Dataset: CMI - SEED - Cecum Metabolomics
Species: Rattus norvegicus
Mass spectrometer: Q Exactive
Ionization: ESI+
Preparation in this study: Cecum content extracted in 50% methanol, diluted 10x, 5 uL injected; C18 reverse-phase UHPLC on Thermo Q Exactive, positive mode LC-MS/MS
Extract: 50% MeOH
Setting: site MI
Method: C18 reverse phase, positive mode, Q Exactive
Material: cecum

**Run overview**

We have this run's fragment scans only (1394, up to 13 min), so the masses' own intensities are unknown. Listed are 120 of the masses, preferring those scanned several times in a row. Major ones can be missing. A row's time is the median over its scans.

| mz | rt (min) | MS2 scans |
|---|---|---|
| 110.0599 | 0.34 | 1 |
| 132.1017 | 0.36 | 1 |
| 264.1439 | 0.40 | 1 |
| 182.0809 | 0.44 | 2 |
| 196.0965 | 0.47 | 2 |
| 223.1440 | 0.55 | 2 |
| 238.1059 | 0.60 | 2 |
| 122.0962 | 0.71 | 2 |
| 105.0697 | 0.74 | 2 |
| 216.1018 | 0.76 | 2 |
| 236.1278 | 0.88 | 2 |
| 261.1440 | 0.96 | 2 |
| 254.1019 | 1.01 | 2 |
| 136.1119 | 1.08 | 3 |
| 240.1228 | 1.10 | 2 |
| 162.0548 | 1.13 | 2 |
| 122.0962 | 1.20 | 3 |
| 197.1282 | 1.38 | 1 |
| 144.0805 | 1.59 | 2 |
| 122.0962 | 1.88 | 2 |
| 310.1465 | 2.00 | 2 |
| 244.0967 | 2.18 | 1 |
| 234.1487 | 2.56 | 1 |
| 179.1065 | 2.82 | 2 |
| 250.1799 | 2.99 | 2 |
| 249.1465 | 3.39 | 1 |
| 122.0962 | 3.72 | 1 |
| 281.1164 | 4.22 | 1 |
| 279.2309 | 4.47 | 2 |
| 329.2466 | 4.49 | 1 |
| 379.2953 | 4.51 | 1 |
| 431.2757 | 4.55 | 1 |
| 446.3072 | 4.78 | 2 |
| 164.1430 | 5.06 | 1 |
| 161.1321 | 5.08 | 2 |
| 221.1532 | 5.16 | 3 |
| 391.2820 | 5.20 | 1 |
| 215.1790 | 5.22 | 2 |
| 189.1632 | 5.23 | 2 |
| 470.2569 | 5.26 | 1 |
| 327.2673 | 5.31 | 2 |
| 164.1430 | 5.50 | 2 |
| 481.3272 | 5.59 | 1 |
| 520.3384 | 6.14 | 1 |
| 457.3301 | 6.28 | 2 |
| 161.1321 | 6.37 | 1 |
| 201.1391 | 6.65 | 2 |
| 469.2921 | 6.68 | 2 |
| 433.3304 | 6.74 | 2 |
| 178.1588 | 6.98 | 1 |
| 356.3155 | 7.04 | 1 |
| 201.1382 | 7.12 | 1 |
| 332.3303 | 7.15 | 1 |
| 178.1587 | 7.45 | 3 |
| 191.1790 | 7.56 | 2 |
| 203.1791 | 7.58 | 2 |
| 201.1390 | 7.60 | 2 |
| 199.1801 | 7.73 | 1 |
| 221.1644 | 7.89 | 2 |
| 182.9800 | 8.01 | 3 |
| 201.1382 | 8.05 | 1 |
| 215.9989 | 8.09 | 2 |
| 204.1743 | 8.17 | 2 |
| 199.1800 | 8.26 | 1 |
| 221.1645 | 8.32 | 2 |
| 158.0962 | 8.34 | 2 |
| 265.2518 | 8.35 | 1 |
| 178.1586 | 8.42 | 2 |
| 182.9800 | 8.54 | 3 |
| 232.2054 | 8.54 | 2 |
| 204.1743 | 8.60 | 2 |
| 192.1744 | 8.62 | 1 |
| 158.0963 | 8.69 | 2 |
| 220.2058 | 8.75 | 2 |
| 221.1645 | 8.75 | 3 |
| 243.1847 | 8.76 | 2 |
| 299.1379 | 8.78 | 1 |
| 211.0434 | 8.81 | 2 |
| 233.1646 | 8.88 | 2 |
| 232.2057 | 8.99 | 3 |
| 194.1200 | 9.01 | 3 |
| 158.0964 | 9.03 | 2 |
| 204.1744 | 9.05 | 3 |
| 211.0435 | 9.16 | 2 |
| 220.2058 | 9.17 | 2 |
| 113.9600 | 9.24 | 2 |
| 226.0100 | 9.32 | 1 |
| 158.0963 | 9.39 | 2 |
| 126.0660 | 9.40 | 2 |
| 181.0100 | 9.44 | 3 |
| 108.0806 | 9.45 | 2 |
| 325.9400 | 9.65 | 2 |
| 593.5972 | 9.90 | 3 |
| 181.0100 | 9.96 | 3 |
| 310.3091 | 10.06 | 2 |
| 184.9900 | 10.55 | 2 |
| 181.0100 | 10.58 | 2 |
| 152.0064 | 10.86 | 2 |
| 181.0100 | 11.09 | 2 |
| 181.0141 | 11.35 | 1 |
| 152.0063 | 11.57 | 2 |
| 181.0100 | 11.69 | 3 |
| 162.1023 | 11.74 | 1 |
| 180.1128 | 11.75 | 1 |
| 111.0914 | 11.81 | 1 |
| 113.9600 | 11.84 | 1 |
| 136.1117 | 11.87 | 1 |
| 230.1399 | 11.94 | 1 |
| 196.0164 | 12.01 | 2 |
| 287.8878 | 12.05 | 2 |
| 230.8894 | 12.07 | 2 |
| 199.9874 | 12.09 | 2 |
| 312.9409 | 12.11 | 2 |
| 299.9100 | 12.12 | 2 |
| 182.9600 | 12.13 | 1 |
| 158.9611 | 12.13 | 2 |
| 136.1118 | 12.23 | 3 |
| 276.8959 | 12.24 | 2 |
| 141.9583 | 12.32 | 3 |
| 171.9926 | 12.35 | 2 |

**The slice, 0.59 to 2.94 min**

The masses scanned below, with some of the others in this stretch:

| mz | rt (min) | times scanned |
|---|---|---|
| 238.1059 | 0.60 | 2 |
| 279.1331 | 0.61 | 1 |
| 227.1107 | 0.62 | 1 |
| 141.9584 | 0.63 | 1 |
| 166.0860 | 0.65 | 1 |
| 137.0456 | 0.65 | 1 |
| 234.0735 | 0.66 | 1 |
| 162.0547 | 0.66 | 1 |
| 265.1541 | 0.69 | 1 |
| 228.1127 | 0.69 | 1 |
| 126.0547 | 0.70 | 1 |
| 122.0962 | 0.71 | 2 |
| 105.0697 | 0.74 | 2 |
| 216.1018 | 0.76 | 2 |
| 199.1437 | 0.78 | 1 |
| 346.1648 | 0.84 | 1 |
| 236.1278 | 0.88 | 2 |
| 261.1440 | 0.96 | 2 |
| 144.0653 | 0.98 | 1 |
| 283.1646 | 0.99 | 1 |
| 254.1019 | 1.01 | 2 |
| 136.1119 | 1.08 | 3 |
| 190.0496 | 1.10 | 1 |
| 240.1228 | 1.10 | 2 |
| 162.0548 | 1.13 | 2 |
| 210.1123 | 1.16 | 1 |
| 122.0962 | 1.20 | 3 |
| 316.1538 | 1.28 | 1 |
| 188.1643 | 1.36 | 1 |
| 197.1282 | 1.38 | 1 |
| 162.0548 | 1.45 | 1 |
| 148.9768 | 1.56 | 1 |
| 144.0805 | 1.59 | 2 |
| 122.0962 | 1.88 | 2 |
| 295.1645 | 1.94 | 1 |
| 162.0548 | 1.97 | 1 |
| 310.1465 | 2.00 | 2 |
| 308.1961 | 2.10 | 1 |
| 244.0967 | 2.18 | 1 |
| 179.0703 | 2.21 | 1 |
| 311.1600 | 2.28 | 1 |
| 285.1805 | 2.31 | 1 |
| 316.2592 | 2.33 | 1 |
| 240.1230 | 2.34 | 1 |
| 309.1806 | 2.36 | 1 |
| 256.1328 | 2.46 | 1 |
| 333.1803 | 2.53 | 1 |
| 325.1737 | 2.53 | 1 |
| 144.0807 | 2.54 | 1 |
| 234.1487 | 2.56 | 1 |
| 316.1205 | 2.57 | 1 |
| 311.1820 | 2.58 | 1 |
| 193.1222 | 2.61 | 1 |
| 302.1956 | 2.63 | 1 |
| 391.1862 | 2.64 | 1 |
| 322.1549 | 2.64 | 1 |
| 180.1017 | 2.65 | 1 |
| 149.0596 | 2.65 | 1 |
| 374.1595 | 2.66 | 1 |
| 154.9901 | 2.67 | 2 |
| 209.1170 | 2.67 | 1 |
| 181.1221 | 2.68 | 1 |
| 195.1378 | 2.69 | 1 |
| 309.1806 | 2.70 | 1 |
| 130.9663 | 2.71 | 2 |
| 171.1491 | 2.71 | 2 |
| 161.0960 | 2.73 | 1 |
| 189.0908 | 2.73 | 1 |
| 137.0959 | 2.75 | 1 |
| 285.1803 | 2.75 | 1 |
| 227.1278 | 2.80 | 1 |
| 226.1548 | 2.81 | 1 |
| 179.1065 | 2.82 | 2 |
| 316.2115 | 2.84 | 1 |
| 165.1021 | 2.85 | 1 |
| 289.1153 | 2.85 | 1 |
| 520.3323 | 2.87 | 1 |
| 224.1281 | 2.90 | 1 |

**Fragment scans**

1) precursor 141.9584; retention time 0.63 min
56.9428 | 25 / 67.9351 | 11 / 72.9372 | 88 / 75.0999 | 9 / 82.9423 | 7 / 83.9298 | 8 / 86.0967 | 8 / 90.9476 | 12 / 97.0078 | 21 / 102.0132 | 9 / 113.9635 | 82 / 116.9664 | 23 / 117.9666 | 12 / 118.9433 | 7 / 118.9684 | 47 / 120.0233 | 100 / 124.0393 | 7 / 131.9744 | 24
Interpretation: Likely inorganic or metal-containing ion.

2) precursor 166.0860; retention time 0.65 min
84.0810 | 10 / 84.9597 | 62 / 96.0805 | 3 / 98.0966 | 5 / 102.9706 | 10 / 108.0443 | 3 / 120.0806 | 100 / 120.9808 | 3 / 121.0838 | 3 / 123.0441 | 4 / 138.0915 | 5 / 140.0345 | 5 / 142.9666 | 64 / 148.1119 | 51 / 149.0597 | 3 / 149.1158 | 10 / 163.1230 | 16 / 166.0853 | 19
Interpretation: Likely Phenylalanine, NC(Cc1ccccc1)C(=O)O (C9H11NO2, [M+H]+). Much of the strong signal is not assigned to this ion.

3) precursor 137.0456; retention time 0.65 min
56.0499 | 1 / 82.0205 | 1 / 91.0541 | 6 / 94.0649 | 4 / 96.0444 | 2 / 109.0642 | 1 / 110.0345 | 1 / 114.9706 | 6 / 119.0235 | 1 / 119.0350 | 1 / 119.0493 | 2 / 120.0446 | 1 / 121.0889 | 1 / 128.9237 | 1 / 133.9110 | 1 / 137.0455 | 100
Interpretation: Ion formula C5H5N4O+; adduct and structure open.

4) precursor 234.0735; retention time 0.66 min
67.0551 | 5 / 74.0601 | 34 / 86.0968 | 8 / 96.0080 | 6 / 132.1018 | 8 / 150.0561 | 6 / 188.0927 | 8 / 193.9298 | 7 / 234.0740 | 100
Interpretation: Best ion formula, uncertain: C10H13NNaO4+. Another ion of the same compound would help confirm this.

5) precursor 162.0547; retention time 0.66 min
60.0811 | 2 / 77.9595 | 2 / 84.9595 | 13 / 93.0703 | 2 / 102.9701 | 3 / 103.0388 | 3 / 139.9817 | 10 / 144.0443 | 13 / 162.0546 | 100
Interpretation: Ion formula C9H8NO2+; adduct and structure open.

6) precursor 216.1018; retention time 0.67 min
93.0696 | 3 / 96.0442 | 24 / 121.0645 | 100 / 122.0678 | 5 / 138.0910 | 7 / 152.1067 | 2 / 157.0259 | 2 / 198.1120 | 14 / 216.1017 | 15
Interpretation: Best ion formula, uncertain: C13H14NO2+.
Fragment ions:
  96.0442 C5H6NO+ loss of C8H8O
  121.0645 C8H9O+ loss of C5H5NO
  216.1017 C13H14NO2+ (precursor)

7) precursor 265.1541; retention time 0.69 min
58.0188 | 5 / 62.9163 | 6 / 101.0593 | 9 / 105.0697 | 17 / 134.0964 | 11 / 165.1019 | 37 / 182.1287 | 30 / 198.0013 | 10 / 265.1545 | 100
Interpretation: Best ion formula, uncertain: C14H21N2O3+.
Fragment ions:
  101.0593 C5H9O2+ loss of C9H12N2O
  105.0697 C8H9+ loss of C6H12N2O3
  134.0964 C9H12N+ loss of C5H9NO3
  165.1019 C9H13N2O+ loss of C5H8O2
  265.1545 C14H21N2O3+ (precursor)

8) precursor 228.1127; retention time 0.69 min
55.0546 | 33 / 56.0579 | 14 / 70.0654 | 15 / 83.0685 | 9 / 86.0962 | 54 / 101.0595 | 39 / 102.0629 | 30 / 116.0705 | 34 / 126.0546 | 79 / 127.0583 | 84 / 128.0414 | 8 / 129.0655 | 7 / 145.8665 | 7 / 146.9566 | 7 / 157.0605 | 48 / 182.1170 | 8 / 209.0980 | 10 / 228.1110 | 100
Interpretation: By mass alone: 86.0962 C5H12N+, 70.0654 C4H8N+, 55.0546 C4H7+. No formula scored well. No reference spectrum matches.

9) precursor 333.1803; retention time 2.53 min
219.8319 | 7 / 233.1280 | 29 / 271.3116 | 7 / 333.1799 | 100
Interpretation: C18H25N2O4+; most likely C18H24N2O4 as [M+H]+. No structure assigned.
Fragment ions:
  233.1280 C13H17N2O2+ loss of C5H8O2
  333.1799 C18H25N2O4+ (precursor)

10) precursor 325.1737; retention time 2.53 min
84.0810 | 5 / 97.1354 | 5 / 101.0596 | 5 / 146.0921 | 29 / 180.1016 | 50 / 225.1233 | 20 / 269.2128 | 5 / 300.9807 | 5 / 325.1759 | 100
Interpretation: Best ion formula, uncertain: C16H25N2O5+. A better scan would help confirm this.
Fragment ions:
  84.0810 C5H10N+
  101.0596 C5H9O2+
  180.1016 C10H14NO2+ loss of C6H11NO3
  225.1233 C11H17N2O3+ loss of C5H8O2
  325.1759 C16H25N2O5+ (precursor)

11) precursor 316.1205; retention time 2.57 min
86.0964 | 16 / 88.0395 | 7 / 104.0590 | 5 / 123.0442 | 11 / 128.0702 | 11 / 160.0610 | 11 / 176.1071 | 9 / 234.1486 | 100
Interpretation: Ranked ion formulas (unconfirmed): C14H22NO5S+ 0.57. Top candidate: [M+H]+ of C14H21NO5S. If C14H22NO5S+: assigned product ions: 234.1486 C14H20NO2+, 176.1071 C11H14NO+, 160.0610 C6H10NO4+, 128.0702 C6H10NO2+, 123.0442 C7H7O2+, 88.0395 C3H6NO2+, 86.0964 C5H12N+. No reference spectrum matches.

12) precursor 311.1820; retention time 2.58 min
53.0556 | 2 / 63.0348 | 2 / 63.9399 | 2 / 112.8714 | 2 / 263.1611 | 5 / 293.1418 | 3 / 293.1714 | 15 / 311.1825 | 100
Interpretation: Ion formula C15H28NaO5+; adduct and structure open. A better scan would help confirm this.
Fragment ions:
  263.1611 C14H24NaO3+ loss of CH4O2
  293.1714 C15H26NaO4+ loss of H2O
  311.1825 C15H28NaO5+ (precursor)

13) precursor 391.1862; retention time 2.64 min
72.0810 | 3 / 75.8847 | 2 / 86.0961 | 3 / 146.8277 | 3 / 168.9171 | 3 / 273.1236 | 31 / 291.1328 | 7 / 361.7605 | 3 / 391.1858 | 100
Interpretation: Best ion formula, uncertain: C20H27N2O6+. A better scan would help confirm this.
Fragment ions:
  72.0810 C4H10N+
  86.0961 C5H12N+
  273.1236 C15H17N2O3+ loss of C5H10O3
  291.1328 C15H19N2O4+ loss of C5H8O2
  391.1858 C20H27N2O6+ (precursor)

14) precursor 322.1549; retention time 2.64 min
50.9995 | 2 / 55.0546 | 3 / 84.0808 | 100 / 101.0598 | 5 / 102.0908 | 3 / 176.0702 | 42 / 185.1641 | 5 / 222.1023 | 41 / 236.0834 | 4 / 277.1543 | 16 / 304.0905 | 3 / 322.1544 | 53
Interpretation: Ranked ion formulas (unconfirmed): C19H20N3O2+ 0.66. Top candidate: [M+H]+ of C19H19N3O2. If C19H20N3O2+: fragments: 222.1023 C14H12N3+, 176.0702 C10H10NO2+, 101.0598 C5H9O2+, 84.0808 C5H10N+. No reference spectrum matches.

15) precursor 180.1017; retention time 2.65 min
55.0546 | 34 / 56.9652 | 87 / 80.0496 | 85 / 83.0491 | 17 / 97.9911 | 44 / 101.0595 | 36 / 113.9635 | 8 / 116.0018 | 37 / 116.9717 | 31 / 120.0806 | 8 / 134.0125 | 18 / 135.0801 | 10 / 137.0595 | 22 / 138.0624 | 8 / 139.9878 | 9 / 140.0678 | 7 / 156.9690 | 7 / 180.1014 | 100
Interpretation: Best ion formula, uncertain: C10H14NO2+.

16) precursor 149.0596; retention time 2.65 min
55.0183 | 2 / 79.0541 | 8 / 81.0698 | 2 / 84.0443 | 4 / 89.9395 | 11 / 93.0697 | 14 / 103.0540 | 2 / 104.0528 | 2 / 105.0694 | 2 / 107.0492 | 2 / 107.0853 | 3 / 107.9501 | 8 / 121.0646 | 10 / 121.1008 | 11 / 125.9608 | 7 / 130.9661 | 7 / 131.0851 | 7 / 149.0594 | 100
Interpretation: Ion formula C9H9O2+; adduct and structure open.

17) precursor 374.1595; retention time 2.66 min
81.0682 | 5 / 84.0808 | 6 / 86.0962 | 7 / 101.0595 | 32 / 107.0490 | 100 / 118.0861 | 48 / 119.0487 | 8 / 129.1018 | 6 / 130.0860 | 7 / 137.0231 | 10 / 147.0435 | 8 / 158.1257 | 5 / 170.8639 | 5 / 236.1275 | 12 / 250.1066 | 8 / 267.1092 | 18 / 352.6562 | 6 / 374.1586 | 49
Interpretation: Best ion formula, uncertain: C20H24NO6+.
Fragment ions:
  84.0808 C5H10N+
  86.0962 C5H12N+
  101.0595 C5H9O2+
  107.0490 C7H7O+
  118.0861 C5H12NO2+
  119.0487 C8H7O+
  130.0860 C6H12NO2+
  137.0231 C7H5O3+
  147.0435 C9H7O2+
  236.1275 C13H18NO3+ loss of C7H6O3
  250.1066 C13H16NO4+ loss of C7H8O2
  267.1092 C13H17NO5+•
  374.1586 C20H24NO6+ (precursor)

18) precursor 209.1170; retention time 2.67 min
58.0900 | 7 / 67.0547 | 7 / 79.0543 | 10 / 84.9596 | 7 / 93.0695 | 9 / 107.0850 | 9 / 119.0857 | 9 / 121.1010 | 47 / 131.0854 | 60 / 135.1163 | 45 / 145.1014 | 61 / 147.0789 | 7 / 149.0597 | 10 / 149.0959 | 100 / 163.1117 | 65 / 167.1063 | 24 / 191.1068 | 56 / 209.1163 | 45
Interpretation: [M+H-H2O]+ of C12H18O4; a weak lead is 12-hydroxyjasmonic acid, O=C(O)CC1CCC(=O)C1CC=CCCO or something close to it.
Possible structures for C12H18O4 [M+H-H2O]+ (probability):
  22% 12-hydroxyjasmonic acid, O=C(O)CC1CCC(=O)C1CC=CCCO
  6% 4'-hydroxyjasmonic acid, CC(O)C=CCC1C(=O)CCC1CC(=O)O
  72% something else
Fragment ions:
  67.0547 C5H7+ loss of C7H10O3
  79.0543 C6H7+ loss of C6H10O3
  93.0695 C7H9+ loss of C5H8O3
  107.0850 C8H11+ loss of C4H6O3
  119.0857 C9H11+ loss of C3H6O3
  121.1010 C9H13+ loss of C3H4O3
  131.0854 C10H11+ loss of C2H6O3
  135.1163 C10H15+ loss of C2H2O3
  145.1014 C11H13+ loss of CH2O2 + H2O
  149.0597 C9H9O2+ loss of C3H8O
  149.0959 C10H13O+ loss of C2H4O2
  163.1117 C11H15O+ loss of CH2O2
  167.1063 C10H15O2+ loss of C2H2O
  191.1068 C12H15O2+ loss of H2O
  209.1163 C12H17O3+ (precursor)

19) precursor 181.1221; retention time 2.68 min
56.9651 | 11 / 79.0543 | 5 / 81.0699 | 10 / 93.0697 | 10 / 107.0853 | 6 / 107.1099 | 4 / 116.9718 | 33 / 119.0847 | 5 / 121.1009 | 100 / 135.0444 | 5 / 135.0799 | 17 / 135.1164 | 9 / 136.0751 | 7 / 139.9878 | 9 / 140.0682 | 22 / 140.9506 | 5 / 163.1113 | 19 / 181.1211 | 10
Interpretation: C11H17O2+; most likely C11H16O2 as [M+H]+. No structure assigned.
Possible structures for C11H16O2 [M+H]+ (probability):
  29% Dihydroactinidiolide, CC1(C)CCCC2(C)OC(=O)C=C12
  8% 5,6,7a-trimethyl-3,3a,4,7-tetrahydro-1-benzofuran-2-one, CC1=C(C)CC2(C)OC(=O)CC2C1
  5% O=C1CC2CCCC3CCCC32O1
  4% 6,6,8-trimethyl-2-oxabicyclo[3.3.1]non-7-en-3-one, CC1=CC(C)(C)C2CC(=O)OC1C2
  3% 7-oxatricyclo[4.3.3.01,6]dodecan-8-one, O=C1CC23CCCCC2(CCC3)O1
  51% something else
Fragment ions:
  79.0543 C6H7+ loss of C5H10O2
  81.0699 C6H9+ loss of C5H8O2
  93.0697 C7H9+ loss of C4H8O2
  107.0853 C8H11+ loss of C3H6O2
  119.0847 C9H11+ loss of C2H6O2
  121.1009 C9H13+ loss of C2H4O2
  135.0799 C9H11O+ loss of C2H6O
  135.1164 C10H15+ loss of CH2O2
  163.1113 C11H15O+ loss of H2O
  181.1211 C11H17O2+ (precursor)

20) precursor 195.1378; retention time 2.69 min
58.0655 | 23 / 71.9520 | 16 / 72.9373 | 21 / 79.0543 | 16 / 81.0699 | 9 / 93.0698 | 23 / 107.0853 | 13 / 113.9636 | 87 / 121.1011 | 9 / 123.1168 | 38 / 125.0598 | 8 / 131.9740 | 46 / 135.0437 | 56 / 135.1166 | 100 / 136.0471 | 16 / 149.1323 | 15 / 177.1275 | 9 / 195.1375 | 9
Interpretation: C12H19O2+; most likely C12H18O2 as [M+H]+. No structure assigned.

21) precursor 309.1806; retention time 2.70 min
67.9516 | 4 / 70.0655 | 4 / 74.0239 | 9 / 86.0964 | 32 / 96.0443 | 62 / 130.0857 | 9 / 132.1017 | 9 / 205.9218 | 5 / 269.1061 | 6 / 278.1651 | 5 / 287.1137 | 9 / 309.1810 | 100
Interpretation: Best ion formula, uncertain: C16H25N2O4+. A better scan would help confirm this.
Fragment ions:
  70.0655 C4H8N+
  74.0239 C2H4NO2+
  86.0964 C5H12N+
  96.0443 C5H6NO+
  130.0857 C6H12NO2+ loss of C10H13NO2
  132.1017 C6H14NO2+ loss of C10H11NO2
  309.1810 C16H25N2O4+ (precursor)

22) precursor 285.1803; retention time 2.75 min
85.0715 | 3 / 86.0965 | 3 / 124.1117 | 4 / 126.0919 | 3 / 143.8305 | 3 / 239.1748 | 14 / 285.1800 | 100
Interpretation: C14H25N2O4+; most likely C14H24N2O4 as [M+H]+. No structure assigned. Class: Carboxylic acids and derivatives.
Fragment ions:
  86.0965 C5H12N+ loss of C9H13NO4
  124.1117 C8H14N+ loss of C6H11NO4
  126.0919 C7H12NO+ loss of C7H13NO3
  239.1748 C13H23N2O2+ loss of CH2O2
  285.1800 C14H25N2O4+ (precursor)

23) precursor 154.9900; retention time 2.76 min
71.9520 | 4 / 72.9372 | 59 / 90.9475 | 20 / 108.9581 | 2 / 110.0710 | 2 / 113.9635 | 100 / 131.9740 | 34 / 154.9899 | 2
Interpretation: Likely inorganic or metal-containing ion.

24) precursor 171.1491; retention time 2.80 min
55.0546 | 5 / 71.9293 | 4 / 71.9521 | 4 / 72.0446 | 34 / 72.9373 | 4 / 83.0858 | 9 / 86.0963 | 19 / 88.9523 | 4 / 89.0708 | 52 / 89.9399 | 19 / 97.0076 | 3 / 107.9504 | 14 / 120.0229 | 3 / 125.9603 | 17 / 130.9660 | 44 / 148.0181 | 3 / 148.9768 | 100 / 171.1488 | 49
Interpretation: Best ion formula, uncertain: C9H19N2O+. Much of the strong signal is not assigned to this ion.

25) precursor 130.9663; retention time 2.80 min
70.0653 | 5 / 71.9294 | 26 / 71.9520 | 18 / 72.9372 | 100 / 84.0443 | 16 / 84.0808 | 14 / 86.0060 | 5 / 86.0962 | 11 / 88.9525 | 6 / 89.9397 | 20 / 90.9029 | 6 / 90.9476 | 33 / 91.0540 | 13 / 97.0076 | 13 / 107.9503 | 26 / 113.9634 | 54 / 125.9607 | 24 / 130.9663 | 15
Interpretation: Likely inorganic or metal-containing ion.

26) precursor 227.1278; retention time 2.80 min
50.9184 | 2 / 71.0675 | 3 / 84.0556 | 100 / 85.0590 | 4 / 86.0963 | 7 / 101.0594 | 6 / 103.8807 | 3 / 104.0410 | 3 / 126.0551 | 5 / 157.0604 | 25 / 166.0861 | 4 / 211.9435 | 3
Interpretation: By mass alone: 157.0604 C6H9N2O3+, 101.0594 C5H9O2+, 86.0963 C5H12N+, 84.0556 C3H6N3+. No formula scored well. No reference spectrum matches.

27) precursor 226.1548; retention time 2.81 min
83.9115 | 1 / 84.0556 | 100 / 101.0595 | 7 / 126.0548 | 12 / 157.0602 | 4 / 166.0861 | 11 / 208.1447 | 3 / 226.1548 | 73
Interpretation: Level 4: C11H19N3O2 | [M+H]+.
Fragment ions:
  84.0556 C3H6N3+ loss of C8H14O2
  101.0595 C5H9O2+ loss of C6H11N3
  126.0548 C6H8NO2+ loss of C5H12N2
  166.0861 C9H12NO2+ loss of C2H8N2
  226.1548 C11H20N3O2+ (precursor)

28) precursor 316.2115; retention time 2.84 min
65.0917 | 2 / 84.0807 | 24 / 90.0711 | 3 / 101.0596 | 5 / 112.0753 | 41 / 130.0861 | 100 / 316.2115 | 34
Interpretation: C16H30NO5+; most likely C16H29NO5 as [M+H]+. No structure assigned.
Fragment ions:
  84.0807 C5H10N+
  101.0596 C5H9O2+
  112.0753 C6H10NO+
  130.0861 C6H12NO2+ loss of C10H18O3
  316.2115 C16H30NO5+ (precursor)

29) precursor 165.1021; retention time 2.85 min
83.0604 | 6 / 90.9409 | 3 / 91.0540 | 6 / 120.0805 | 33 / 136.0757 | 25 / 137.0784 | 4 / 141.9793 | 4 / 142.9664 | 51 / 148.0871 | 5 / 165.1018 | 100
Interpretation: Best ion formula, uncertain: C9H13N2O+.
Possible structures for C9H12N2O [M+H]+ (probability):
  38% NC(=O)C(N)Cc1ccccc1
  5% Kynuramine, NCCC(=O)c1ccccc1N
  57% something else
Fragment ions:
  83.0604 C4H7N2+ loss of C5H6O
  91.0540 C7H7+ loss of C2H6N2O
  120.0805 C8H10N+ loss of CH3NO
  136.0757 C8H10NO+ loss of CH3N
  165.1018 C9H13N2O+ (precursor)

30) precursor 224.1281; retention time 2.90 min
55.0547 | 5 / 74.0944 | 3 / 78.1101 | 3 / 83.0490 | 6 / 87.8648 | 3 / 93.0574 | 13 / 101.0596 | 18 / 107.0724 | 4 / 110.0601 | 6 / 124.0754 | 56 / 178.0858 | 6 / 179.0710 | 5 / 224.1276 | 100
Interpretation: Ion formula C12H18NO3+; adduct and structure open.
Fragment ions:
  55.0547 C4H7+ loss of C8H11NO3
  83.0490 C5H7O+ loss of C7H11NO2
  93.0574 C6H7N+•
  101.0596 C5H9O2+ loss of C7H9NO
  110.0601 C6H8NO+ loss of C6H10O2
  124.0754 C7H10NO+ loss of C5H8O2
  178.0858 C10H12NO2+ loss of C2H6O
  224.1276 C12H18NO3+ (precursor)

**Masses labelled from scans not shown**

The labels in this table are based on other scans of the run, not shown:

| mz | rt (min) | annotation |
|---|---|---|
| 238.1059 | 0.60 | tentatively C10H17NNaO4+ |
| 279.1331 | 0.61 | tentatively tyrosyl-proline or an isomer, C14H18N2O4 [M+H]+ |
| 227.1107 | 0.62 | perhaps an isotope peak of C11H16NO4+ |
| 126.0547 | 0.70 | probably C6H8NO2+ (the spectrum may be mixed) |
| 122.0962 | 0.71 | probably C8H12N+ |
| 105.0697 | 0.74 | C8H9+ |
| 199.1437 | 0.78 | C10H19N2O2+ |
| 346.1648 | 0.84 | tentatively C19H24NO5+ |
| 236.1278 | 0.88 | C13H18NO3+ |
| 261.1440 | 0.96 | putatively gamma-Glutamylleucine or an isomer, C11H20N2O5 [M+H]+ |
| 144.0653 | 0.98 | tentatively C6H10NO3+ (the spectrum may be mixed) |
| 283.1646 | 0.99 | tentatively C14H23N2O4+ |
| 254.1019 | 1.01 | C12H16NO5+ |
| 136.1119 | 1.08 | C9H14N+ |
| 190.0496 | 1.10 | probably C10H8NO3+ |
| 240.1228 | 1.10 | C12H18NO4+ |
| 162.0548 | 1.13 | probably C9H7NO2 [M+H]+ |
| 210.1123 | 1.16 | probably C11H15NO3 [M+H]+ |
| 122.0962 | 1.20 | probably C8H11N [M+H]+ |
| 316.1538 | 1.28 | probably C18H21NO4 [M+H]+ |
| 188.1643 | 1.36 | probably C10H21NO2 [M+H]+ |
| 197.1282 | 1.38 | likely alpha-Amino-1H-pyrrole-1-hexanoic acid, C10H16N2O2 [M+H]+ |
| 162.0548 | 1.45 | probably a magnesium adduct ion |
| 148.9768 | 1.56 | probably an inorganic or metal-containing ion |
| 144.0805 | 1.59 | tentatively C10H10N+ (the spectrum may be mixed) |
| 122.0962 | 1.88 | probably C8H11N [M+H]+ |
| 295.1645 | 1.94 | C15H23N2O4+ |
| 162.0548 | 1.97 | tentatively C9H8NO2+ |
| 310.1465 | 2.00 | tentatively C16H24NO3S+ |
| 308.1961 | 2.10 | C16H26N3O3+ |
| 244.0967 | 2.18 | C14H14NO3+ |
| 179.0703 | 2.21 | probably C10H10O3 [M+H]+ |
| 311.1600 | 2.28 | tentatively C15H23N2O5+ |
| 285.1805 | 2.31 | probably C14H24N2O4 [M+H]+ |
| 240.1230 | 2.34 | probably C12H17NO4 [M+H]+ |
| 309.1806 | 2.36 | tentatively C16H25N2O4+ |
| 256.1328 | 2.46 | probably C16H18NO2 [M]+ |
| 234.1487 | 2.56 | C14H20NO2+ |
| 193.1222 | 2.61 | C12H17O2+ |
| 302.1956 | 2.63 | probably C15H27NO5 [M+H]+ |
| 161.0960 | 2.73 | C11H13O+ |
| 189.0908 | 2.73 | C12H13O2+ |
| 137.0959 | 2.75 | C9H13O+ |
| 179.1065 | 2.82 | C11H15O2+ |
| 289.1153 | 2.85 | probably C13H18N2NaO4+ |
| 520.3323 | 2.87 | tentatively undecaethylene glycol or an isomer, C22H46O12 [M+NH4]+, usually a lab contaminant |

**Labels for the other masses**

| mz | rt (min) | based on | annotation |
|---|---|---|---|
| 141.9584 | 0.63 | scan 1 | probably an inorganic or metal-containing ion |
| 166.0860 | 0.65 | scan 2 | likely Phenylalanine, C9H11NO2 [M+H]+ (the spectrum may be mixed) |
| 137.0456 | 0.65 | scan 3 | probably C5H5N4O+ |
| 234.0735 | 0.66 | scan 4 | tentatively C10H13NNaO4+ |
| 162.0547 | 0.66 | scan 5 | probably C9H8NO2+ |
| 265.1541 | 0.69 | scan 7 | tentatively C14H21N2O3+ |
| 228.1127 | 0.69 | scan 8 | no label |
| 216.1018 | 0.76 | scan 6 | tentatively C13H14NO2+ |
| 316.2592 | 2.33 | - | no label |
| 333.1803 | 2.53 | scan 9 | probably C18H24N2O4 [M+H]+ |
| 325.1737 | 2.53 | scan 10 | tentatively C16H25N2O5+ |
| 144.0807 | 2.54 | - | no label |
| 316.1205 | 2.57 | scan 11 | no label |
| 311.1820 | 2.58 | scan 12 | probably C15H28NaO5+ |
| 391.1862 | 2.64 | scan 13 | tentatively C20H27N2O6+ |
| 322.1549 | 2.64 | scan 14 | no label |
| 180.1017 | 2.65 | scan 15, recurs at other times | tentatively C10H14NO2+ (perhaps background, or a peak's tail) |
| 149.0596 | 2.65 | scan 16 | probably C9H9O2+ |
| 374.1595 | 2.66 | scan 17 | tentatively C20H24NO6+ |
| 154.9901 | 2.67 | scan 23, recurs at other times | probably an inorganic or metal-containing ion (perhaps background, or a peak's tail) |
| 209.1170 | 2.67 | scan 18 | tentatively 12-hydroxyjasmonic acid or an isomer, C12H18O4 [M+H-H2O]+ |
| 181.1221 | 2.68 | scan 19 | probably C11H16O2 [M+H]+ |
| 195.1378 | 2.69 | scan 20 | probably C12H18O2 [M+H]+ |
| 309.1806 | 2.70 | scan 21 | tentatively C16H25N2O4+ |
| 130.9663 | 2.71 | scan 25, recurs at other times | probably an inorganic or metal-containing ion (perhaps background, or a peak's tail) |
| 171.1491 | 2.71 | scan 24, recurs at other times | tentatively C9H19N2O+ (the spectrum may be mixed) (perhaps background, or a peak's tail) |
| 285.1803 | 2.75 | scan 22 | probably C14H24N2O4 [M+H]+ |
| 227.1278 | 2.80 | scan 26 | no label |
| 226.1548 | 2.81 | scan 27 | probably C11H19N3O2 [M+H]+ |
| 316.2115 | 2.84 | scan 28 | probably C16H29NO5 [M+H]+ |
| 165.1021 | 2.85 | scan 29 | tentatively C9H13N2O+ |
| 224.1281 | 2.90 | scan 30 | C12H18NO3+ |